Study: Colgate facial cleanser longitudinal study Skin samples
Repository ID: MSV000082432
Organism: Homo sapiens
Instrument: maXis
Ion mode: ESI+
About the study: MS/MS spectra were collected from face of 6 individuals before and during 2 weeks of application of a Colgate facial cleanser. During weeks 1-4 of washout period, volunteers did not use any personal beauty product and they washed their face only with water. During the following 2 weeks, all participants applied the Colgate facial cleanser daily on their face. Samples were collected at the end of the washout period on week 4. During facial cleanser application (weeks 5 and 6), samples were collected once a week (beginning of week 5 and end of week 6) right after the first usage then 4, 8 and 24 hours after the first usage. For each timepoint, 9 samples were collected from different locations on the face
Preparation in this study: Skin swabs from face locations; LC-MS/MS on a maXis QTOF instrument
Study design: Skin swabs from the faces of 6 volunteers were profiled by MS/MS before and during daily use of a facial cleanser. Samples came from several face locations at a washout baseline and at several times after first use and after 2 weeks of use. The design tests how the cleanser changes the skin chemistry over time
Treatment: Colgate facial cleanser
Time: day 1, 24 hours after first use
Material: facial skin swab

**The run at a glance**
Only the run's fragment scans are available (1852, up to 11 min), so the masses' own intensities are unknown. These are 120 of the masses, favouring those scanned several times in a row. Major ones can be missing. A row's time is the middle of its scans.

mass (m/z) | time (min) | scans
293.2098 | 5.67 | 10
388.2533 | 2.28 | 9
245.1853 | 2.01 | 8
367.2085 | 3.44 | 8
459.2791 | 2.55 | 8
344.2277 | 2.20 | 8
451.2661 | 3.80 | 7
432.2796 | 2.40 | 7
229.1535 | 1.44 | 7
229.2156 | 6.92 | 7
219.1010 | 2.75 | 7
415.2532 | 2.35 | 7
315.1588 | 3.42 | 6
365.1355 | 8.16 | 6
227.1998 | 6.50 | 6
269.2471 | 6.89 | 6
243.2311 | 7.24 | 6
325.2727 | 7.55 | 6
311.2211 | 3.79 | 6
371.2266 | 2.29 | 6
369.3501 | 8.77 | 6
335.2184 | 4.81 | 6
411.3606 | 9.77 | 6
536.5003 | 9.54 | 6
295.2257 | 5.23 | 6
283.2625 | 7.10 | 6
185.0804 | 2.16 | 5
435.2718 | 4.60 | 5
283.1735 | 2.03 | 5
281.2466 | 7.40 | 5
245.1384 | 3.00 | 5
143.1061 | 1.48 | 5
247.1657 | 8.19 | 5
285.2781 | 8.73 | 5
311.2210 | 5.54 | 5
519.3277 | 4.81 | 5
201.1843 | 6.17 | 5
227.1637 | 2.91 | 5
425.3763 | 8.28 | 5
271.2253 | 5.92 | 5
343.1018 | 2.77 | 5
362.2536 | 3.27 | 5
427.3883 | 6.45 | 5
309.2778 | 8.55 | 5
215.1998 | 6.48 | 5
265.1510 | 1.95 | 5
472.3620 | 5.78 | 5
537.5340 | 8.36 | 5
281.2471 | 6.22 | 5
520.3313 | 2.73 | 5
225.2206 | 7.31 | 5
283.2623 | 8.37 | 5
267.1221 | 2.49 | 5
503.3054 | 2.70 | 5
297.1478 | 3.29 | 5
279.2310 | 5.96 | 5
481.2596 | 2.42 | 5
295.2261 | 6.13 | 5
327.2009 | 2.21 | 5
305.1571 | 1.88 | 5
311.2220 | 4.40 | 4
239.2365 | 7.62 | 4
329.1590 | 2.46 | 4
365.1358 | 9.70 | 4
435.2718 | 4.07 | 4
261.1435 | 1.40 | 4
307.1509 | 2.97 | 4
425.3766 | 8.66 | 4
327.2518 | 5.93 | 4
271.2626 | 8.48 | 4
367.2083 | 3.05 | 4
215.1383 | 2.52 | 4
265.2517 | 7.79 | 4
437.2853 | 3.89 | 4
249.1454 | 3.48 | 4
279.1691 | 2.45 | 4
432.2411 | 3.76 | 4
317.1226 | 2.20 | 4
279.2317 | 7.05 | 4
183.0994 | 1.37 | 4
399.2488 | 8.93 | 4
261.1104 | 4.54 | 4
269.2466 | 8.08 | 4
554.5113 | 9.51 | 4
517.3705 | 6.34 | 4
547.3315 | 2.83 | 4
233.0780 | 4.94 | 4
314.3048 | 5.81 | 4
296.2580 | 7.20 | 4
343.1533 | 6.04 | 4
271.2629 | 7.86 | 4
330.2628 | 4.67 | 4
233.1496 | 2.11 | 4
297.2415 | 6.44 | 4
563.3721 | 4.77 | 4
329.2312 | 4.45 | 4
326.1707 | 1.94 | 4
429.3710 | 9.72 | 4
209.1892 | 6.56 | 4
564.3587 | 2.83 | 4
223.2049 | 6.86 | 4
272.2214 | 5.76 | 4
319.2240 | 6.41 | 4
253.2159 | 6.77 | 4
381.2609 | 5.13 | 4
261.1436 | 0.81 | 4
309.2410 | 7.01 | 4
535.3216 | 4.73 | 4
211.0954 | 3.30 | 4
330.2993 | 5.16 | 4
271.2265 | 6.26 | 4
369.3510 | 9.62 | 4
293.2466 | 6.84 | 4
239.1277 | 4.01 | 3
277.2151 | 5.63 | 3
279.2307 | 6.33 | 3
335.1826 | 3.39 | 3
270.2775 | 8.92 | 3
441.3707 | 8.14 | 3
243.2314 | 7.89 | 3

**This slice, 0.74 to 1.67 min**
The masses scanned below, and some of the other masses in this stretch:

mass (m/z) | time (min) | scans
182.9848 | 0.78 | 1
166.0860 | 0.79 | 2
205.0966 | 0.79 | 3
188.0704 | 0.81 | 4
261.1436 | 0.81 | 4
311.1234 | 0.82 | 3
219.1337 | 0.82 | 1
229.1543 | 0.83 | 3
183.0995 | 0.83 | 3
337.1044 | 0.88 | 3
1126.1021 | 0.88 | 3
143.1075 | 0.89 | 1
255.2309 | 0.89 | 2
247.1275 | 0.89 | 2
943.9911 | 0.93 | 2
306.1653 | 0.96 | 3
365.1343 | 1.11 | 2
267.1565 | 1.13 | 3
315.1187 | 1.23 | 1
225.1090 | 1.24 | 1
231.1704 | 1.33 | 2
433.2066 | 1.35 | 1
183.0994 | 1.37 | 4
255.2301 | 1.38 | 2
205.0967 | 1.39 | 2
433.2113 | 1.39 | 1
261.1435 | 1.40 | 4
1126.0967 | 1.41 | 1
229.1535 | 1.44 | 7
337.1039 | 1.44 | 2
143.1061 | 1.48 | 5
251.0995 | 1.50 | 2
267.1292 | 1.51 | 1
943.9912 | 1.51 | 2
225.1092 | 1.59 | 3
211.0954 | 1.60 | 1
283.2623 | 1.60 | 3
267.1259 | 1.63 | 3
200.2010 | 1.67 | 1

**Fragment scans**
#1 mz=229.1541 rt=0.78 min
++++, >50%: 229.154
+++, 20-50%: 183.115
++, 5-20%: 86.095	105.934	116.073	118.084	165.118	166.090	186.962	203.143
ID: Ion formula C11H21N2O3+; adduct and structure open. A better scan would help confirm this.

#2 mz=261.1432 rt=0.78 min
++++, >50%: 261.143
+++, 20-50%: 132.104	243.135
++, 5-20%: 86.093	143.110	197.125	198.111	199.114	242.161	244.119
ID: [M+H]+ of C11H20N2O5; a weak lead is gamma-Glutamylleucine, CC(C)CC(NC(=O)CCC(N)C(=O)O)C(=O)O or something close to it.

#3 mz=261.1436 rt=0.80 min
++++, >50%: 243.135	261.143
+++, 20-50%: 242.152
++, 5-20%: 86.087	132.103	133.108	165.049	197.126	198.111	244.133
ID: Ion formula C11H21N2O5+; adduct and structure open. A better scan would help confirm this.

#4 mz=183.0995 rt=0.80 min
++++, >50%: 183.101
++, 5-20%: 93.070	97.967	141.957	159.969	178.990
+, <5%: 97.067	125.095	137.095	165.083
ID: Best ion formula, uncertain: C10H15O3+. A better scan would help confirm this.

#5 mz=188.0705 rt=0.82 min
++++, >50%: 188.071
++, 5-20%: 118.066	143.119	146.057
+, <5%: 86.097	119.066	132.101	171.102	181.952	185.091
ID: Ion formula C11H10NO2+; adduct and structure open.

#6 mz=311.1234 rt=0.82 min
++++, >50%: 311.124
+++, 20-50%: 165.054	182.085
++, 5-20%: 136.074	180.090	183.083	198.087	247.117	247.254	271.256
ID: Tentatively Glutamyltyrosine, NC(CCC(=O)NC(Cc1ccc(O)cc1)C(=O)O)C(=O)O (C14H18N2O6, [M+H]+). Confidence 0.50. Class: Carboxylic acids and derivatives.
Candidates for C14H18N2O6 [M+H]+, with the chance of each: 0.50 Glutamyltyrosine, NC(CCC(=O)NC(Cc1ccc(O)cc1)C(=O)O)C(=O)O | 0.14 alpha-Glutamyl-Tyrosine, NC(CCC(=O)O)C(=O)NC(Cc1ccc(O)cc1)C(=O)O | 0.36 other
Peaks: 136.074: C8H10NO+ | 165.054: C9H9O3+ | 311.124: C14H19N2O6+ (precursor)

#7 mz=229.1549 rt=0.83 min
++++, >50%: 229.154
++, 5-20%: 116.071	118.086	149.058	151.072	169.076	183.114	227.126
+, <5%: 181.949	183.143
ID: Ion formula C11H21N2O3+; adduct and structure open. A better scan would help confirm this.

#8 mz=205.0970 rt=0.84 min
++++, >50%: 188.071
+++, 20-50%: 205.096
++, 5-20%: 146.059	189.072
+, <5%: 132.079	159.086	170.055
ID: Likely Tryptophan, NC(Cc1c[nH]c2ccccc12)C(=O)O (C11H12N2O2, [M+H]+). Confidence 0.83. Class: Indoles and derivatives.
Candidates for C11H12N2O2 [M+H]+, with the chance of each: 0.83 Tryptophan, NC(Cc1c[nH]c2ccccc12)C(=O)O | 0.17 other
Peaks: 146.059: C9H8NO+ | 188.071: C11H10NO2+ | 205.096: C11H13N2O2+ (precursor)

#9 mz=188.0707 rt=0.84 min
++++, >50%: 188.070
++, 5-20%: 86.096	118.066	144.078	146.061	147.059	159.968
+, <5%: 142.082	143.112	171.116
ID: Appears at about the same time as scan 8, and the two masses fit one molecule, C11H12N2O2, as [M+H]+ there and [M+H-NH3]+ here. That would make the ion C11H10NO2+.

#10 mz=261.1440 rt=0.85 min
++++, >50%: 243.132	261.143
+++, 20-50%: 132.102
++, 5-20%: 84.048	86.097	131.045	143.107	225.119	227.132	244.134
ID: C11H21N2O5+; most likely C11H20N2O5 as [M+H]+. No structure assigned. Confidence 0.88. Class: Carboxylic acids and derivatives.
Candidates for C11H20N2O5 [M+H]+, with the chance of each: 0.18 gamma-Glutamylleucine, CC(C)CC(NC(=O)CCC(N)C(=O)O)C(=O)O | 0.07 2-[[(4S)-4-amino-4-carboxybutanoyl]amino]hexanoic acid, CCCCC(NC(=O)CCC(N)C(=O)O)C(=O)O | 0.03 gamma-Glu-Ile, CCC(C)C(NC(=O)CCC(N)C(=O)O)C(=O)O | 0.03 CC(C)CN(CC(=O)O)C(=O)C(N)CCC(=O)O | 0.69 other
Peaks: 86.097: C5H12N+ | 131.045: C4H7N2O3+ | 132.102: C6H14NO2+ | 143.107: C8H15O2+ | 243.132: C11H19N2O4+ | 261.143: C11H21N2O5+ (precursor)

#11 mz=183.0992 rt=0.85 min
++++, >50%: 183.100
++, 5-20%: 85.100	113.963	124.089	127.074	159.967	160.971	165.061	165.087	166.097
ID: Likely inorganic or metal-containing ion. A better scan would help confirm this. Confidence 0.77.

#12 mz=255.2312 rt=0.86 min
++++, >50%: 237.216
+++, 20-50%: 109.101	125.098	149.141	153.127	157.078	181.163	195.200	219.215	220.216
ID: C16H31O2+; most likely C16H30O2 as [M+H]+. No structure assigned. Much of the strong signal is not assigned to this ion.

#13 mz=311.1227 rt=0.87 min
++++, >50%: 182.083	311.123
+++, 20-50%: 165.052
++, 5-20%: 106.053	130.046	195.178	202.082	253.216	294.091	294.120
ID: Tentatively Glutamyltyrosine, NC(CCC(=O)NC(Cc1ccc(O)cc1)C(=O)O)C(=O)O (C14H18N2O6, [M+H]+).

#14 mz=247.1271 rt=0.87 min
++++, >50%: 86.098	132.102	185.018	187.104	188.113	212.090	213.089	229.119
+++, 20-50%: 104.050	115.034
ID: Losses from the precursor: H2O + NH3 to 212.090. Small ions: 104.050 C7H6N+, 86.098 C5H12N+. Often a marker: 86.098 (leucine or isoleucine immonium); isomers are possible.

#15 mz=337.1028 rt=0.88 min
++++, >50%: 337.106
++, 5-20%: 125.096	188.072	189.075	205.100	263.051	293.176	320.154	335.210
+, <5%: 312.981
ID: Best ion formula, uncertain: C18H18NaO5+. This ion alone may not settle the call.

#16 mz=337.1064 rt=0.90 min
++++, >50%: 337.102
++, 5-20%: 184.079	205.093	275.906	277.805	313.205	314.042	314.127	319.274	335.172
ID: Best ion formula, uncertain: C18H18NaO5+. This ion alone may not settle the call.

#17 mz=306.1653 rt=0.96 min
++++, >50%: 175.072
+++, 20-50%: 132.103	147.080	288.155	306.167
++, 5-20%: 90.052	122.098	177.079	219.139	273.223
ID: C12H24N3O6+; most likely C12H23N3O6 as [M+H]+. No structure assigned. Confidence 0.93. Class: Polypeptides. A better scan would help confirm this.
Peaks: 132.103: C6H14NO2+ | 147.080: C10H11O+ | 175.072: C6H11N2O4+ | 288.155: C12H22N3O5+ | 306.167: C12H24N3O6+ (precursor)

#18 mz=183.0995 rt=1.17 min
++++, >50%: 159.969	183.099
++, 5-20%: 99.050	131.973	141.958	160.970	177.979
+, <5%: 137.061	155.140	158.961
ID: Likely inorganic or metal-containing ion. Confidence 0.80.

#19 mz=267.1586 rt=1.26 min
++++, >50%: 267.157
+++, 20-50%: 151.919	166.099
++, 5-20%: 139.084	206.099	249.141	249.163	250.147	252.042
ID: Best ion formula, uncertain: C15H23O4+. A better scan would help confirm this.

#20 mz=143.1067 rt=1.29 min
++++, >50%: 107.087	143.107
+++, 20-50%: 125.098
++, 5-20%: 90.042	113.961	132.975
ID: C8H15O2+; most likely C8H14O2 as [M+H]+. No structure assigned.

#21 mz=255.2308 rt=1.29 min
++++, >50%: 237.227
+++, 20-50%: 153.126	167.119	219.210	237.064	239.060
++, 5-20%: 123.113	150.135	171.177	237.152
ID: Ion formula C16H31O2+; adduct and structure open. A better scan would help confirm this. Much of the strong signal is not assigned to this ion.

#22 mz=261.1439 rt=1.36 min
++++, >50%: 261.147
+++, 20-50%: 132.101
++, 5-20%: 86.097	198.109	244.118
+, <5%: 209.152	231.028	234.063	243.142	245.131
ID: Losses from the precursor: NH3 to 244.118, C5H7NO3 to 132.101. Small ions: 86.097 C5H12N+. Often a marker: 86.097 (leucine or isoleucine immonium); isomers are possible.

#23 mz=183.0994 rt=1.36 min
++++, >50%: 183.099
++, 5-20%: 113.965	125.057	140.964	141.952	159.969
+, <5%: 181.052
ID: Best ion formula, uncertain: C6H11N6O+. A better scan would help confirm this.

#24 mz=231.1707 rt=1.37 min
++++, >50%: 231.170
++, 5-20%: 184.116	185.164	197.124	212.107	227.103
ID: Ion formula C11H23N2O3+; adduct and structure open. A better scan would help confirm this.

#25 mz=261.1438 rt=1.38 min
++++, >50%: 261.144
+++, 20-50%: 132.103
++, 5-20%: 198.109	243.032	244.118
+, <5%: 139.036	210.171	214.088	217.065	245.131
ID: Ion formula C11H21N2O5+; adduct and structure open.

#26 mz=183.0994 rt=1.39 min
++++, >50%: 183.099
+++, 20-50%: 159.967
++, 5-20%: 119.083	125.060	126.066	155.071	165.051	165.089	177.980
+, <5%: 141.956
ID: Best ion formula, uncertain: C8H16NaO3+.

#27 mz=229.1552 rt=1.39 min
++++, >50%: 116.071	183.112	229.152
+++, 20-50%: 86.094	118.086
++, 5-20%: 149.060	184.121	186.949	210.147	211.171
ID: Losses from the precursor: C2H6O to 183.112. Small ions: 118.086 C5H12NO2+, 116.071 C5H10NO2+.

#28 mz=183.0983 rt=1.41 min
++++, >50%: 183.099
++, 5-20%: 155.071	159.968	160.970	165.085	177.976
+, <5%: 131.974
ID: Best ion formula, uncertain: C6H11N6O+. A better scan would help confirm this.

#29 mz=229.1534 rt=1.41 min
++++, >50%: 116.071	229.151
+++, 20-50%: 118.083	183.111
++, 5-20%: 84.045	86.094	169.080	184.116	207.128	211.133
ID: Losses from the precursor: C2H6O to 183.111. Small ions: 116.071 C5H10NO2+, 84.045 C4H6NO+. Often a marker: 84.045 (glutamate or glutamine fragment); isomers are possible.

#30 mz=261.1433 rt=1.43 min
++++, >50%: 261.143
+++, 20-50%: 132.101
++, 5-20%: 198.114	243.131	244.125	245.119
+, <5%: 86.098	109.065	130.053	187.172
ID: [M+H]+ of C11H20N2O5; a weak lead is gamma-Glutamylleucine, CC(C)CC(NC(=O)CCC(N)C(=O)O)C(=O)O or something close to it. Confidence 0.54. Class: Carboxylic acids and derivatives. A better scan would help confirm this.
Candidates for C11H20N2O5 [M+H]+, with the chance of each: 0.28 gamma-Glutamylleucine, CC(C)CC(NC(=O)CCC(N)C(=O)O)C(=O)O | 0.23 gamma-Glu-Ile, CCC(C)C(NC(=O)CCC(N)C(=O)O)C(=O)O | 0.06 2-[[(4S)-4-amino-4-carboxybutanoyl]amino]hexanoic acid, CCCCC(NC(=O)CCC(N)C(=O)O)C(=O)O | 0.43 other
Peaks: 109.065: C7H9O+ | 132.101: C6H14NO2+ | 261.143: C11H21N2O5+ (precursor)

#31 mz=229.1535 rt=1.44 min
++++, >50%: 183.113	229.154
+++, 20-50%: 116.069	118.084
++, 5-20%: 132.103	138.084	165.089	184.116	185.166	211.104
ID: C11H21N2O3+; most likely C11H20N2O3 as [M+H]+. No structure assigned. Confidence 0.87. Class: Carboxylic acids and derivatives. A better scan would help confirm this.
Peaks: 116.069: C5H10NO2+ | 183.113: C9H15N2O2+ | 229.154: C11H21N2O3+ (precursor)

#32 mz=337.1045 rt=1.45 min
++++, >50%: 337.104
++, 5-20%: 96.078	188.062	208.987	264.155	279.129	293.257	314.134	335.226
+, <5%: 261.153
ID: Best ion formula, uncertain: C18H18NaO5+. This ion alone may not settle the call.

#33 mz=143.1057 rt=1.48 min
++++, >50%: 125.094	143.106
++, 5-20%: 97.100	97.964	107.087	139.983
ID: Ion formula C8H15O2+; adduct and structure open. A better scan would help confirm this.

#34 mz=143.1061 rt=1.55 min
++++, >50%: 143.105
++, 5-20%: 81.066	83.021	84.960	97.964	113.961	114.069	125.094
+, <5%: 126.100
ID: C8H15O2+; most likely C8H14O2 as [M+H]+. No structure assigned.

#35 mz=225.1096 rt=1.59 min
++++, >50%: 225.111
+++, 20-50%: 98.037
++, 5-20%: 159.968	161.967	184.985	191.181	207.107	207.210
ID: Best ion formula, uncertain: C10H18NaO4+. A better scan would help confirm this.

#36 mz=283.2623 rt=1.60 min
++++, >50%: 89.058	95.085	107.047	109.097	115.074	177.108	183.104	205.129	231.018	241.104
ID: C18H35O2+; most likely C18H34O2 as [M+H]+. No structure assigned. Much of the strong signal is not assigned to this ion.

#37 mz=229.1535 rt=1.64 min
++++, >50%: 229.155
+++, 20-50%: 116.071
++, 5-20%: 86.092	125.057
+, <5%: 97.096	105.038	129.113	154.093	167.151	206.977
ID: C11H21N2O3+; most likely C11H20N2O3 as [M+H]+. No structure assigned.

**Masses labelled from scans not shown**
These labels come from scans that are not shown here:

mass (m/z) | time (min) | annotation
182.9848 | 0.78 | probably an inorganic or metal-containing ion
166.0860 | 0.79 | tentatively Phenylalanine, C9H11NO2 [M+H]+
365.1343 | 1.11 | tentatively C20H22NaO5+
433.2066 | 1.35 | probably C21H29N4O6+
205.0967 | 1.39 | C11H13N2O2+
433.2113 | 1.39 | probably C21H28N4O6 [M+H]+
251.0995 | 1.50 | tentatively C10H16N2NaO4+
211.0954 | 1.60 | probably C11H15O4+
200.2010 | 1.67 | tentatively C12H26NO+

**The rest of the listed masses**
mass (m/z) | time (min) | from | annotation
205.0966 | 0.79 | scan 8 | likely Tryptophan, C11H12N2O2 [M+H]+
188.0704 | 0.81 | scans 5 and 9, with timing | probably [M+H-NH3]+ of the molecule that gives 205.0966 (likely Tryptophan)
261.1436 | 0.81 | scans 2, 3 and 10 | tentatively gamma-Glutamylleucine or an isomer, C11H20N2O5 [M+H]+
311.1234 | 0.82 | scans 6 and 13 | tentatively Glutamyltyrosine, C14H18N2O6 [M+H]+
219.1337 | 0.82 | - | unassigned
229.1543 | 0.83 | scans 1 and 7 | probably C11H21N2O3+
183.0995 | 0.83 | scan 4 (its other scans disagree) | tentatively C10H15O3+
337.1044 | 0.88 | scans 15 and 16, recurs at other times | tentatively C18H18NaO5+ (perhaps background, or a peak's tail)
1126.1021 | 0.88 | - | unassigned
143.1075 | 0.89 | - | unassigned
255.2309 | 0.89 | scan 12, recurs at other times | probably C16H30O2 [M+H]+ (the spectrum may be mixed) (perhaps background, or a peak's tail)
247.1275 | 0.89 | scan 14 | unassigned
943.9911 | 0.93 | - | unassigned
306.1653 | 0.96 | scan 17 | probably C12H23N3O6 [M+H]+
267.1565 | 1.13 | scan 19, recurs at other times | tentatively C15H23O4+ (perhaps background, or a peak's tail)
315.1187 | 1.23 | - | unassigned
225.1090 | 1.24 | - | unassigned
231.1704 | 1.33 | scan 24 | probably C11H23N2O3+
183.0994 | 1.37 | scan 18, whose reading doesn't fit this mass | unassigned
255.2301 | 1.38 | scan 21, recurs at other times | probably C16H31O2+ (the spectrum may be mixed) (perhaps background, or a peak's tail)
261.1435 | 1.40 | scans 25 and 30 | tentatively gamma-Glutamylleucine or an isomer, C11H20N2O5 [M+H]+
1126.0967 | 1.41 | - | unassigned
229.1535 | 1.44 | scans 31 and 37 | probably C11H20N2O3 [M+H]+
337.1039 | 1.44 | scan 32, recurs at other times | tentatively C18H18NaO5+ (perhaps background, or a peak's tail)
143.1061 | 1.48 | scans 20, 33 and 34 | probably C8H14O2 [M+H]+
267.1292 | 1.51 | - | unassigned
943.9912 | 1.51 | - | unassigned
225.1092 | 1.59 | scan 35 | tentatively C10H18NaO4+
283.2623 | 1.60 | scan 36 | probably C18H34O2 [M+H]+ (the spectrum may be mixed)
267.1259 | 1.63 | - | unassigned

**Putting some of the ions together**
- At 0.79 min, 2 masses probably come from one molecule, likely Tryptophan (C11H12N2O2): 205.0966 [M+H]+ and 188.0704 [M+H-NH3]+.